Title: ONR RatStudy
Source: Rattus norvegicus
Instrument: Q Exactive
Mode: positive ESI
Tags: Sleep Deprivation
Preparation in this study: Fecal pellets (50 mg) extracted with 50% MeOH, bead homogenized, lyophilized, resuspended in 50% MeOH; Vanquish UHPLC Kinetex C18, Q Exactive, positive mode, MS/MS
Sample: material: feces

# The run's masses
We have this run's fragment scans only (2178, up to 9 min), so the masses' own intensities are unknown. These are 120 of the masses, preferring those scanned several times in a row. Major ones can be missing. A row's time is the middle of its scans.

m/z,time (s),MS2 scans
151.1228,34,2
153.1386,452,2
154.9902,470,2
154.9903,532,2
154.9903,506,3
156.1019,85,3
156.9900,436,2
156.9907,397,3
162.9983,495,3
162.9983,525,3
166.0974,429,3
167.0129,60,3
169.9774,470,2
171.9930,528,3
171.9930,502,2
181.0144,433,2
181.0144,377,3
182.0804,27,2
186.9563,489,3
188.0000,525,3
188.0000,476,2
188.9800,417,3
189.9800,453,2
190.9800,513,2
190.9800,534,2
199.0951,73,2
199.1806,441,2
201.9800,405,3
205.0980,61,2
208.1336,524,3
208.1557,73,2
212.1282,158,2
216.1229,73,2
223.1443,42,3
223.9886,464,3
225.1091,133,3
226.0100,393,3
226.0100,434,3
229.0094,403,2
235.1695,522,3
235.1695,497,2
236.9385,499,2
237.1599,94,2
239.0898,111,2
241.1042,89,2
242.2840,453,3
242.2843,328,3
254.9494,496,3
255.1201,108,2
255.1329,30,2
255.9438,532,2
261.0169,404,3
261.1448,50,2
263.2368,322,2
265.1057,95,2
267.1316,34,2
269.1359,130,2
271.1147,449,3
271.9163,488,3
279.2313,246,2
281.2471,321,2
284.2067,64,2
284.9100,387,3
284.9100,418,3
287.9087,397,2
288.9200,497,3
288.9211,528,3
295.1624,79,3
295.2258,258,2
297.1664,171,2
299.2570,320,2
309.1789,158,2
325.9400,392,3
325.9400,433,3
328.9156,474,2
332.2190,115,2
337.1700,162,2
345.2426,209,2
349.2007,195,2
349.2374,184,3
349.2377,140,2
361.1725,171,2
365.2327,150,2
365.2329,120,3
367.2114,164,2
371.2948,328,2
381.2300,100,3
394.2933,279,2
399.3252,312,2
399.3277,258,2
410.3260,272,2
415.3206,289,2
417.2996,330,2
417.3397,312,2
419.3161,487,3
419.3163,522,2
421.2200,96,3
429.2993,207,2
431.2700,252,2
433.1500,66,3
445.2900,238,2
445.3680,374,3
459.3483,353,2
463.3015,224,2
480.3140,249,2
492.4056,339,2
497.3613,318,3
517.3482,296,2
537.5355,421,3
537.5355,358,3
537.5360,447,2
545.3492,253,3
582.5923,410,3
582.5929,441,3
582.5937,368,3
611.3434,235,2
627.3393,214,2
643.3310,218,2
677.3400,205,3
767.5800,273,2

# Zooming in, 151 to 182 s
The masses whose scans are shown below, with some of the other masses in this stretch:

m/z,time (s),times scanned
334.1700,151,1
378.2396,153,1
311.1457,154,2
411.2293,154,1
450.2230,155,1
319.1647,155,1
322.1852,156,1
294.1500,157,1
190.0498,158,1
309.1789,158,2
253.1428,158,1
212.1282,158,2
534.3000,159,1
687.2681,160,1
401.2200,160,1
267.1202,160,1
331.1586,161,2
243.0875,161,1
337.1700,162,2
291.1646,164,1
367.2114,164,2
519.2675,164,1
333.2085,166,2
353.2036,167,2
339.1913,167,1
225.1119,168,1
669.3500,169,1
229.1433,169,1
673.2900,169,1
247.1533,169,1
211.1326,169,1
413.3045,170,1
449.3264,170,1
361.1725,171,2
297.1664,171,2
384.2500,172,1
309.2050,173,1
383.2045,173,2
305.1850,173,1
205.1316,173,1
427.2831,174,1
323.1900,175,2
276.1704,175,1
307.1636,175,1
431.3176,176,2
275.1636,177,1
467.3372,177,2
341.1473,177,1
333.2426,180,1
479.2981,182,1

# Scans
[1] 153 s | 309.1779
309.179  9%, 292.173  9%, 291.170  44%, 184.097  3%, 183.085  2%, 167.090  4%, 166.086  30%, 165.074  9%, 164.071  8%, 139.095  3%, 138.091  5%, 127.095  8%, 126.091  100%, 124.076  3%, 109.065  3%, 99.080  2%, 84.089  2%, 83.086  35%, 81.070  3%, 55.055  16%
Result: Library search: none. Ranked ion formulas (unconfirmed): C14H26N2NaO4+ 0.12. Fragments with one fitting formula: 83.086 C6H11+, 55.055 C4H7+.

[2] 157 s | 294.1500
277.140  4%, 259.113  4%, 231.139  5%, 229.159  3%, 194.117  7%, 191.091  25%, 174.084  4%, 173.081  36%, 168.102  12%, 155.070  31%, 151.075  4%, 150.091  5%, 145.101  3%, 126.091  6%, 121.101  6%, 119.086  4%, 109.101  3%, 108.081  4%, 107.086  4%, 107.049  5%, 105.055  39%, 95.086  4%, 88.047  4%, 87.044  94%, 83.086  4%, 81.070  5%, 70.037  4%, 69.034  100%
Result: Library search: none. No confident formula. Fragments with one fitting formula: 105.055 C4H9O3+, 87.044 C4H7O2+.

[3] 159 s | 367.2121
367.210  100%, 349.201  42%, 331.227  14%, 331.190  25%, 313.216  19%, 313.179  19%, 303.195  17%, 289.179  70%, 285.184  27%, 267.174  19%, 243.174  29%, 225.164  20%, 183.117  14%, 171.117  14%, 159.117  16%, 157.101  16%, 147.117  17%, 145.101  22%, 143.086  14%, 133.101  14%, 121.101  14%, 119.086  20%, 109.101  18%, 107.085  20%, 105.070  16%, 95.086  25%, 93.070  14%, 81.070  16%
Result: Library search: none. Ranked ion formulas (unconfirmed): C21H27N4O2+ 0.36. Neutral losses: H2O to 349.201, 2 H2O to 331.190, CH2O2 + H2O to 303.195. Fragments with one fitting formula: 171.117 C13H15+, 159.117 C12H15+, 157.101 C12H13+, 147.117 C11H15+, 145.101 C11H13+, 143.086 C11H11+, 133.101 C10H13+, 119.086 C9H11+, 109.101 C8H13+, 107.085 C8H11+, 105.070 C8H9+, 95.086 C7H11+, 93.070 C7H9+, 81.070 C6H9+.

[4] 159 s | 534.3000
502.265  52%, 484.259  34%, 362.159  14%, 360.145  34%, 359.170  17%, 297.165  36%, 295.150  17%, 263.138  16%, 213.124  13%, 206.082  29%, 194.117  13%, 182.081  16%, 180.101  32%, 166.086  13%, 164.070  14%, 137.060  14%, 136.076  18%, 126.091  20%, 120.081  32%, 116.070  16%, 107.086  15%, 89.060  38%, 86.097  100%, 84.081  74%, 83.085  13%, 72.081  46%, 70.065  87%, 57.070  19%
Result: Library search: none. No confident formula. Fragments with one fitting formula: 120.081 C8H10N+, 116.070 C5H10NO2+, 107.086 C8H11+, 89.060 C4H9O2+, 86.097 C5H12N+, 84.081 C5H10N+, 83.085 C6H11+, 72.081 C4H10N+, 70.065 C4H8N+, 57.070 C4H9+.

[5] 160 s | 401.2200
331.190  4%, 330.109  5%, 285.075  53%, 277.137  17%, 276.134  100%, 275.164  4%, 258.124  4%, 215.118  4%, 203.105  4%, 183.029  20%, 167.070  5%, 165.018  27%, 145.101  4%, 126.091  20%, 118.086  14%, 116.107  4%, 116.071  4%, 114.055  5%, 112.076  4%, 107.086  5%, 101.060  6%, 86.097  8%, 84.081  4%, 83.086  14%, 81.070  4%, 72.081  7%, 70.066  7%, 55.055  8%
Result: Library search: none. No confident formula. Fragments with one fitting formula: 118.086 C5H12NO2+, 86.097 C5H12N+, 83.086 C6H11+, 72.081 C4H10N+, 70.066 C4H8N+, 55.055 C4H7+.

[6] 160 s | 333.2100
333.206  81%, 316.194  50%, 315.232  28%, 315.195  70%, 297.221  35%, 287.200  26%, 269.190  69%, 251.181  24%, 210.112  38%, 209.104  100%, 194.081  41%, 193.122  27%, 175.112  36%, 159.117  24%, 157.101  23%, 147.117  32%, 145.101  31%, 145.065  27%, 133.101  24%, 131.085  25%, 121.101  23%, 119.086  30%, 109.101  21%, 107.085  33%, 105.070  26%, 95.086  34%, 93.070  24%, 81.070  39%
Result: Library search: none. No confident formula. Fragments with one fitting formula: 159.117 C12H15+, 157.101 C12H13+, 147.117 C11H15+, 145.101 C11H13+, 133.101 C10H13+, 131.085 C10H11+, 119.086 C9H11+, 109.101 C8H13+, 107.085 C8H11+, 105.070 C8H9+, 95.086 C7H11+, 93.070 C7H9+, 81.070 C6H9+.

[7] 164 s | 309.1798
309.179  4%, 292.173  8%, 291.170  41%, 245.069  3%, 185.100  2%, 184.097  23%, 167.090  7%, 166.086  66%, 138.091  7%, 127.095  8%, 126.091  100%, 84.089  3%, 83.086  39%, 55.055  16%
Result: Best ion formula, uncertain: C19H26NaO2+. Another ion of the same compound would help confirm this. Some main peaks are unassigned, so the spectrum may be mixed.

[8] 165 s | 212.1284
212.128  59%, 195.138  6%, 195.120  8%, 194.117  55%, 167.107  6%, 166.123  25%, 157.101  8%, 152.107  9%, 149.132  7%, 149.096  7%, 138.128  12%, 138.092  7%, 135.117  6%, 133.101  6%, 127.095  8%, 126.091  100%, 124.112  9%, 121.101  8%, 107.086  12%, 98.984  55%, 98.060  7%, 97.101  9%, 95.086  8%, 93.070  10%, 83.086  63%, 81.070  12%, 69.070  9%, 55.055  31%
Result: Ion C11H18NO3+, likely [M+H]+ of C11H17NO3; structure open.
Peak formulas, by exact mass: 55.055 C4H7+ | 69.070 C5H9+ | 81.070 C6H9+ | 83.086 C6H11+ | 93.070 C7H9+ | 95.086 C7H11+ | 97.101 C7H13+ | 98.060 C5H8NO+ | 107.086 C8H11+ | 124.112 C8H14N+ loss of C3H4O3 | 126.091 C7H12NO+ loss of C4H6O2 | 133.101 C10H13+ loss of CH5NO3 | 135.117 C10H15+ loss of CH3NO3 | 138.092 C8H12NO+ loss of C3H6O2 | 138.128 C9H16N+ loss of C2H2O3 | 149.096 C10H13O+ loss of CH5NO2 | 152.107 C9H14NO+ loss of C2H4O2 | 166.123 C10H16NO+ loss of CH2O2 | 167.107 C10H15O2+ loss of CH3NO | 194.117 C11H16NO2+ loss of H2O | 212.128 C11H18NO3+ (precursor)

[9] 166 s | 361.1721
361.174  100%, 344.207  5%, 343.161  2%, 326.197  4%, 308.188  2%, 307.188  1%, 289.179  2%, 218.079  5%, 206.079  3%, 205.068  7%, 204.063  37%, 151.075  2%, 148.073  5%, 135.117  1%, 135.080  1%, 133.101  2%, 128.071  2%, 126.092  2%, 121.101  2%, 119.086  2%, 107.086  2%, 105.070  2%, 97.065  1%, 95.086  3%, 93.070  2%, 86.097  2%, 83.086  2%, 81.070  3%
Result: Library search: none. No confident formula. Fragments with one fitting formula: 133.101 C10H13+, 95.086 C7H11+, 86.097 C5H12N+, 83.086 C6H11+, 81.070 C6H9+.

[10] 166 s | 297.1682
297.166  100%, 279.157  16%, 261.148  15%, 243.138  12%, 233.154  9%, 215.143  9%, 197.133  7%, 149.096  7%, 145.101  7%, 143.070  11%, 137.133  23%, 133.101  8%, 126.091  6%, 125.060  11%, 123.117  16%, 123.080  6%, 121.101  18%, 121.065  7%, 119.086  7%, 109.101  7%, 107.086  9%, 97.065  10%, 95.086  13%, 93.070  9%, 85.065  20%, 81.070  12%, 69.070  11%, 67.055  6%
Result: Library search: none. No confident formula. Neutral losses: H2O to 279.157, 2 H2O to 261.148, 3 H2O to 243.138, CH2O2 + H2O to 233.154. Fragments with one fitting formula: 145.101 C11H13+, 137.133 C10H17+, 133.101 C10H13+, 123.117 C9H15+, 119.086 C9H11+, 109.101 C8H13+, 107.086 C8H11+, 95.086 C7H11+, 93.070 C7H9+, 81.070 C6H9+, 69.070 C5H9+, 67.055 C5H7+.

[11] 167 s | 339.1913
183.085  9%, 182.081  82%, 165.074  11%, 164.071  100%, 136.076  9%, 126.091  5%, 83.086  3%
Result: Best ion formula, uncertain: C20H28NaO3+. Another ion of the same compound would help confirm this. Some main peaks are unassigned, so the spectrum may be mixed.

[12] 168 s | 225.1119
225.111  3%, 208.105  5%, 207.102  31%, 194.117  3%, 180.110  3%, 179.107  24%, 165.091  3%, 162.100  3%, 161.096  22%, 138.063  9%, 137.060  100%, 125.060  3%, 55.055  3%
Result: Ion C12H17O4+, likely [M+H]+ of C12H16O4; structure open.
Peak formulas, by exact mass: 137.060 C8H9O2+ loss of C4H8O2 | 161.096 C11H13O+ loss of CH2O2 + H2O | 179.107 C11H15O2+ loss of CH2O2 | 207.102 C12H15O3+ loss of H2O | 225.111 C12H17O4+ (precursor)

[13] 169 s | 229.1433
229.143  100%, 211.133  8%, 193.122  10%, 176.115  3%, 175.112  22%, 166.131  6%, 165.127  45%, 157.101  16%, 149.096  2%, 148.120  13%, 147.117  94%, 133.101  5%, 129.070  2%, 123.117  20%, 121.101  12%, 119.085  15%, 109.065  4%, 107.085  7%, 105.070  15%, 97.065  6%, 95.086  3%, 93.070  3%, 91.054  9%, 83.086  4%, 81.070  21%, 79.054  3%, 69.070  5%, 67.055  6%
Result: Tentative: FA 12:2;O2 (C12H20O4, [M+H]+).
Peak formulas, by exact mass: 67.055 C5H7+ | 69.070 C5H9+ | 79.054 C6H7+ | 81.070 C6H9+ | 83.086 C6H11+ | 91.054 C7H7+ | 93.070 C7H9+ | 95.086 C7H11+ | 97.065 C6H9O+ | 105.070 C8H9+ | 107.085 C8H11+ | 109.065 C7H9O+ | 119.085 C9H11+ | 123.117 C9H15+ | 129.070 C10H9+ | 133.101 C10H13+ | 147.117 C11H15+ | 157.101 C12H13+ | 165.127 C11H17O+ loss of CH2O2 + H2O | 175.112 C12H15O+ loss of 3 H2O | 193.122 C12H17O2+ loss of 2 H2O | 229.143 C12H21O4+ (precursor)

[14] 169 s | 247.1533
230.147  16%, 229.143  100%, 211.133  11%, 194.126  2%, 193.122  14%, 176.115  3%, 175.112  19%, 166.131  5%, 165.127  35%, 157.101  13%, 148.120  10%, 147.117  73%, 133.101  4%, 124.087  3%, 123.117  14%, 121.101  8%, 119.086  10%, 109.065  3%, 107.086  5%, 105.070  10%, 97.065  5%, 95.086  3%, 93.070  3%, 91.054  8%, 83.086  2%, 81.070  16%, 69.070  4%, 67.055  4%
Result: Ion C12H23O5+, likely [M+H]+ of C12H22O5; structure open.
Candidates for C12H22O5 [M+H]+, with the chance of each: 3-hydroxydodecanedioic acid, O=C(O)CCCCCCCCC(O)CC(=O)O 0.43 | 6-hydroxydodecanedioic acid, O=C(O)CCCCCC(O)CCCCC(=O)O 0.08 | 5-hydroxydodecanedioic acid, O=C(O)CCCCCCC(O)CCCC(=O)O 0.05 | something else 0.44
Peak formulas, by exact mass: 67.055 C5H7+ | 81.070 C6H9+ | 91.054 C7H7+ | 97.065 C6H9O+ | 105.070 C8H9+ | 107.086 C8H11+ | 119.086 C9H11+ | 123.117 C9H15+ | 133.101 C10H13+ | 147.117 C11H15+ | 157.101 C12H13+ | 165.127 C11H17O+ | 175.112 C12H15O+ | 193.122 C12H17O2+ loss of 3 H2O | 211.133 C12H19O3+ loss of 2 H2O | 229.143 C12H21O4+ loss of H2O

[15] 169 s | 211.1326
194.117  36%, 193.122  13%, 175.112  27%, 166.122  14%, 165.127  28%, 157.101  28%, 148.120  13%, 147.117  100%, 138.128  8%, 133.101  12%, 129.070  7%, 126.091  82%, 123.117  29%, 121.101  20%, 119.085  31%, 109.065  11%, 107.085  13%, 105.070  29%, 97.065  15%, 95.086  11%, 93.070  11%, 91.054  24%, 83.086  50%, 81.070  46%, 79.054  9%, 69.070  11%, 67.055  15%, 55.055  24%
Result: Appears at about the same time as scan 13, and the two masses fit one molecule, C12H20O4, as [M+H]+ there and [M+H-H2O]+ here. That would make the ion C12H19O3+.
Peak formulas, by exact mass: 55.055 C4H7+ | 67.055 C5H7+ | 69.070 C5H9+ | 79.054 C6H7+ | 81.070 C6H9+ | 83.086 C6H11+ | 91.054 C7H7+ | 93.070 C7H9+ | 95.086 C7H11+ | 97.065 C6H9O+ | 105.070 C8H9+ | 107.085 C8H11+ | 109.065 C7H9O+ | 119.085 C9H11+ loss of C3H8O3 | 123.117 C9H15+ loss of C3H4O3 | 129.070 C10H9+ | 133.101 C10H13+ loss of C2H6O3 | 147.117 C11H15+ loss of CH2O2 + H2O | 157.101 C12H13+ loss of 3 H2O | 165.127 C11H17O+ loss of CH2O2 | 175.112 C12H15O+ loss of 2 H2O | 193.122 C12H17O2+ loss of H2O

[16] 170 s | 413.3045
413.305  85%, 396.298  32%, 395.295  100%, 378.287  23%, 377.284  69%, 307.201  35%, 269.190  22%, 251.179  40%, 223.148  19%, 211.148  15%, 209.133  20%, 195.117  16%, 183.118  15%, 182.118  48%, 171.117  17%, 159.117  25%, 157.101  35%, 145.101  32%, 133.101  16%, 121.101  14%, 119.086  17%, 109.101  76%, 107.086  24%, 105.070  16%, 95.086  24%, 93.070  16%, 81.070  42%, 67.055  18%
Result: Level 3: related to the [M+H-2H2O]+ ion of 5beta-Bufol, CC(CCCC(C)(O)CO)C1CCC2C3C(O)CC4CC(O)CCC4(C)C3CC(O)C12C, with -H4 (-4.0313 Da). That gives C27H41O3+. The formula is firmer than the structure.
Peak formulas, by exact mass: 95.086 C7H11+ | 105.070 C8H9+ | 107.086 C8H11+ | 109.101 C8H13+ | 119.086 C9H11+ | 133.101 C10H13+ | 145.101 C11H13+ | 157.101 C12H13+ | 159.117 C12H15+ | 171.117 C13H15+ | 183.118 C14H15+ | 195.117 C15H15+ | 209.133 C16H17+ | 211.148 C16H19+ | 223.148 C17H19+ | 251.179 C19H23+ | 269.190 C19H25O+ | 377.284 C27H37O+ loss of 2 H2O | 395.295 C27H39O2+ loss of H2O | 413.305 C27H41O3+ (precursor)

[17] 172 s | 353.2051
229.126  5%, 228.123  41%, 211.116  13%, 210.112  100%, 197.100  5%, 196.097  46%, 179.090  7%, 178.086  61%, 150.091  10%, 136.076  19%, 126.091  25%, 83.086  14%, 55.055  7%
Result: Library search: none. Ranked ion formulas (unconfirmed): C18H29N2O5+ 0.10. Fragments with one fitting formula: 83.086 C6H11+, 55.055 C4H7+.

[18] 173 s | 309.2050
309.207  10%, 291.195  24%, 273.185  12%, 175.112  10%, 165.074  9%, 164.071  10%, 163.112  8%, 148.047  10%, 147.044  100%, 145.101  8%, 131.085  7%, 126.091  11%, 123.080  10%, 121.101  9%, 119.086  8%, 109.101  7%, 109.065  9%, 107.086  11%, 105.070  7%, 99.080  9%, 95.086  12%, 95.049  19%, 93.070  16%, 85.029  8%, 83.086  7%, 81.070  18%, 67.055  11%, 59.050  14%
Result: The ion is C18H29O4+.
Peak formulas, by exact mass: 59.050 C3H7O+ | 67.055 C5H7+ | 81.070 C6H9+ | 83.086 C6H11+ | 85.029 C4H5O2+ | 93.070 C7H9+ | 95.049 C6H7O+ | 95.086 C7H11+ | 99.080 C6H11O+ | 105.070 C8H9+ | 107.086 C8H11+ | 109.065 C7H9O+ | 109.101 C8H13+ | 119.086 C9H11+ | 123.080 C8H11O+ | 131.085 C10H11+ | 145.101 C11H13+ | 147.044 C9H7O2+ | 163.112 C11H15O+ | 175.112 C12H15O+ | 273.185 C18H25O2+ loss of 2 H2O | 291.195 C18H27O3+ loss of H2O | 309.207 C18H29O4+ (precursor)

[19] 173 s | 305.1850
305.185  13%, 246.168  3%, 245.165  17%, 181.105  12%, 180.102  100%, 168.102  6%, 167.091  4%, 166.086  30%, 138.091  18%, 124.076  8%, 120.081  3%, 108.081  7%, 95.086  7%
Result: The ion is C17H25N2O3+.
Peak formulas, by exact mass: 95.086 C7H11+ | 108.081 C7H10N+ | 124.076 C7H10NO+ | 138.091 C8H12NO+ | 166.086 C9H12NO2+ | 168.102 C9H14NO2+ | 180.102 C10H14NO2+ | 245.165 C15H21N2O+ loss of C2H4O2 | 305.185 C17H25N2O3+ (precursor)

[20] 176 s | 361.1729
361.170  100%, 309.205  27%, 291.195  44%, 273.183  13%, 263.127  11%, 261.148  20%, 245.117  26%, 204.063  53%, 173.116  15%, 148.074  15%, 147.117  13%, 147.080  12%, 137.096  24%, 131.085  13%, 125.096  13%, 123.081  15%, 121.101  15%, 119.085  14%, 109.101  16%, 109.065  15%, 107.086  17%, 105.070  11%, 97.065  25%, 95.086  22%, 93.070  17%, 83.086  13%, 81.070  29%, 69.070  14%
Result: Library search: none. No confident formula. Fragments with one fitting formula: 147.117 C11H15+, 131.085 C10H11+, 119.085 C9H11+, 109.101 C8H13+, 107.086 C8H11+, 105.070 C8H9+, 95.086 C7H11+, 93.070 C7H9+, 83.086 C6H11+, 81.070 C6H9+, 69.070 C5H9+.

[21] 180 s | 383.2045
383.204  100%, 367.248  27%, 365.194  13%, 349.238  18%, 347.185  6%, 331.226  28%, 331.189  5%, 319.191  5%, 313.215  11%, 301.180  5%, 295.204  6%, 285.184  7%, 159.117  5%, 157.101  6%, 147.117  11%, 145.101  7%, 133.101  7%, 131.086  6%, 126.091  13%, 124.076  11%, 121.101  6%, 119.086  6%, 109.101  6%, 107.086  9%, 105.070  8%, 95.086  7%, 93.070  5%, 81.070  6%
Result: Best ion formula, uncertain: C20H31O7+. The call may need more than this one scan.
Peak formulas, by exact mass: 81.070 C6H9+ | 93.070 C7H9+ | 95.086 C7H11+ | 105.070 C8H9+ | 107.086 C8H11+ | 109.101 C8H13+ | 119.086 C9H11+ | 131.086 C10H11+ | 133.101 C10H13+ | 145.101 C11H13+ | 147.117 C11H15+ | 157.101 C12H13+ | 159.117 C12H15+ | 285.184 C19H25O2+ | 301.180 C19H25O3+ | 319.191 C19H27O4+ loss of CH2O2 + H2O | 347.185 C20H27O5+ loss of 2 H2O | 365.194 C20H29O6+ loss of H2O | 383.204 C20H31O7+ (precursor)

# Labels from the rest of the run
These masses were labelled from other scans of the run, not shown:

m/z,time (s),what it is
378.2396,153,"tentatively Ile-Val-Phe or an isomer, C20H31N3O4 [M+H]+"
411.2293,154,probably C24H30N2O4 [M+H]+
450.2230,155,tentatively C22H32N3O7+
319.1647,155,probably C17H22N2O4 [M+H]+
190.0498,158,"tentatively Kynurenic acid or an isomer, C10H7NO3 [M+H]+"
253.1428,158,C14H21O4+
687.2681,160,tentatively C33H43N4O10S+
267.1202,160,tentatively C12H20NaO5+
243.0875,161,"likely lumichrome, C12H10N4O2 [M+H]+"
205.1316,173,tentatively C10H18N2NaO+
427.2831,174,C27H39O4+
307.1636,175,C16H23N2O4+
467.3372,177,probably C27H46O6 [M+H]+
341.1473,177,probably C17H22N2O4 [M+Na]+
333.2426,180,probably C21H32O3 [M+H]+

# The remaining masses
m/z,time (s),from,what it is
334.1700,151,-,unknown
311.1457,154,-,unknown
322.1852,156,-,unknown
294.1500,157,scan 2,unknown
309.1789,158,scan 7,tentatively C19H26NaO2+ (the spectrum may be mixed)
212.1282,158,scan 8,probably C11H17NO3 [M+H]+
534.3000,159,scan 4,unknown
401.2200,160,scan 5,unknown
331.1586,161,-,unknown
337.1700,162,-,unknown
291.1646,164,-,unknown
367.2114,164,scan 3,unknown
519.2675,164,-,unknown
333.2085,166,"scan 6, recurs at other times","unknown (perhaps background, or a peak's tail)"
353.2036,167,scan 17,unknown
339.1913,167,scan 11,tentatively C20H28NaO3+ (the spectrum may be mixed)
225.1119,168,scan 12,probably C12H16O4 [M+H]+
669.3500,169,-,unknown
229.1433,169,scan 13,"tentatively FA 12:2;O2 or an isomer, C12H20O4 [M+H]+"
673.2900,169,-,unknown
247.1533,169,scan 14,probably C12H22O5 [M+H]+
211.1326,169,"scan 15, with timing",probably [M+H-H2O]+ of the molecule that gives 229.1433 (tentatively FA 12:2;O2 or an isomer)
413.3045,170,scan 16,C27H41O3+
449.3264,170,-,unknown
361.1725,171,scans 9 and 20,unknown
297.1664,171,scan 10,unknown
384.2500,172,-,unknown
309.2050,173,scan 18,C18H29O4+
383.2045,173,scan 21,tentatively C20H31O7+
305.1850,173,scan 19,C17H25N2O3+
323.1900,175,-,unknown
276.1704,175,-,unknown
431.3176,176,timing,probably [M+H-2H2O]+ of the molecule that gives 467.3372 (C27H46O6)
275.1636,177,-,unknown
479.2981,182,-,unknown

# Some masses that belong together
- At 169 s, 2 masses probably come from one molecule, tentatively FA 12:2;O2 or an isomer (C12H20O4): 229.1433 [M+H]+ and 211.1326 [M+H-H2O]+.
- At 177 s, 2 masses probably come from one molecule, C27H46O6: 467.3372 [M+H]+ and 431.3176 [M+H-2H2O]+.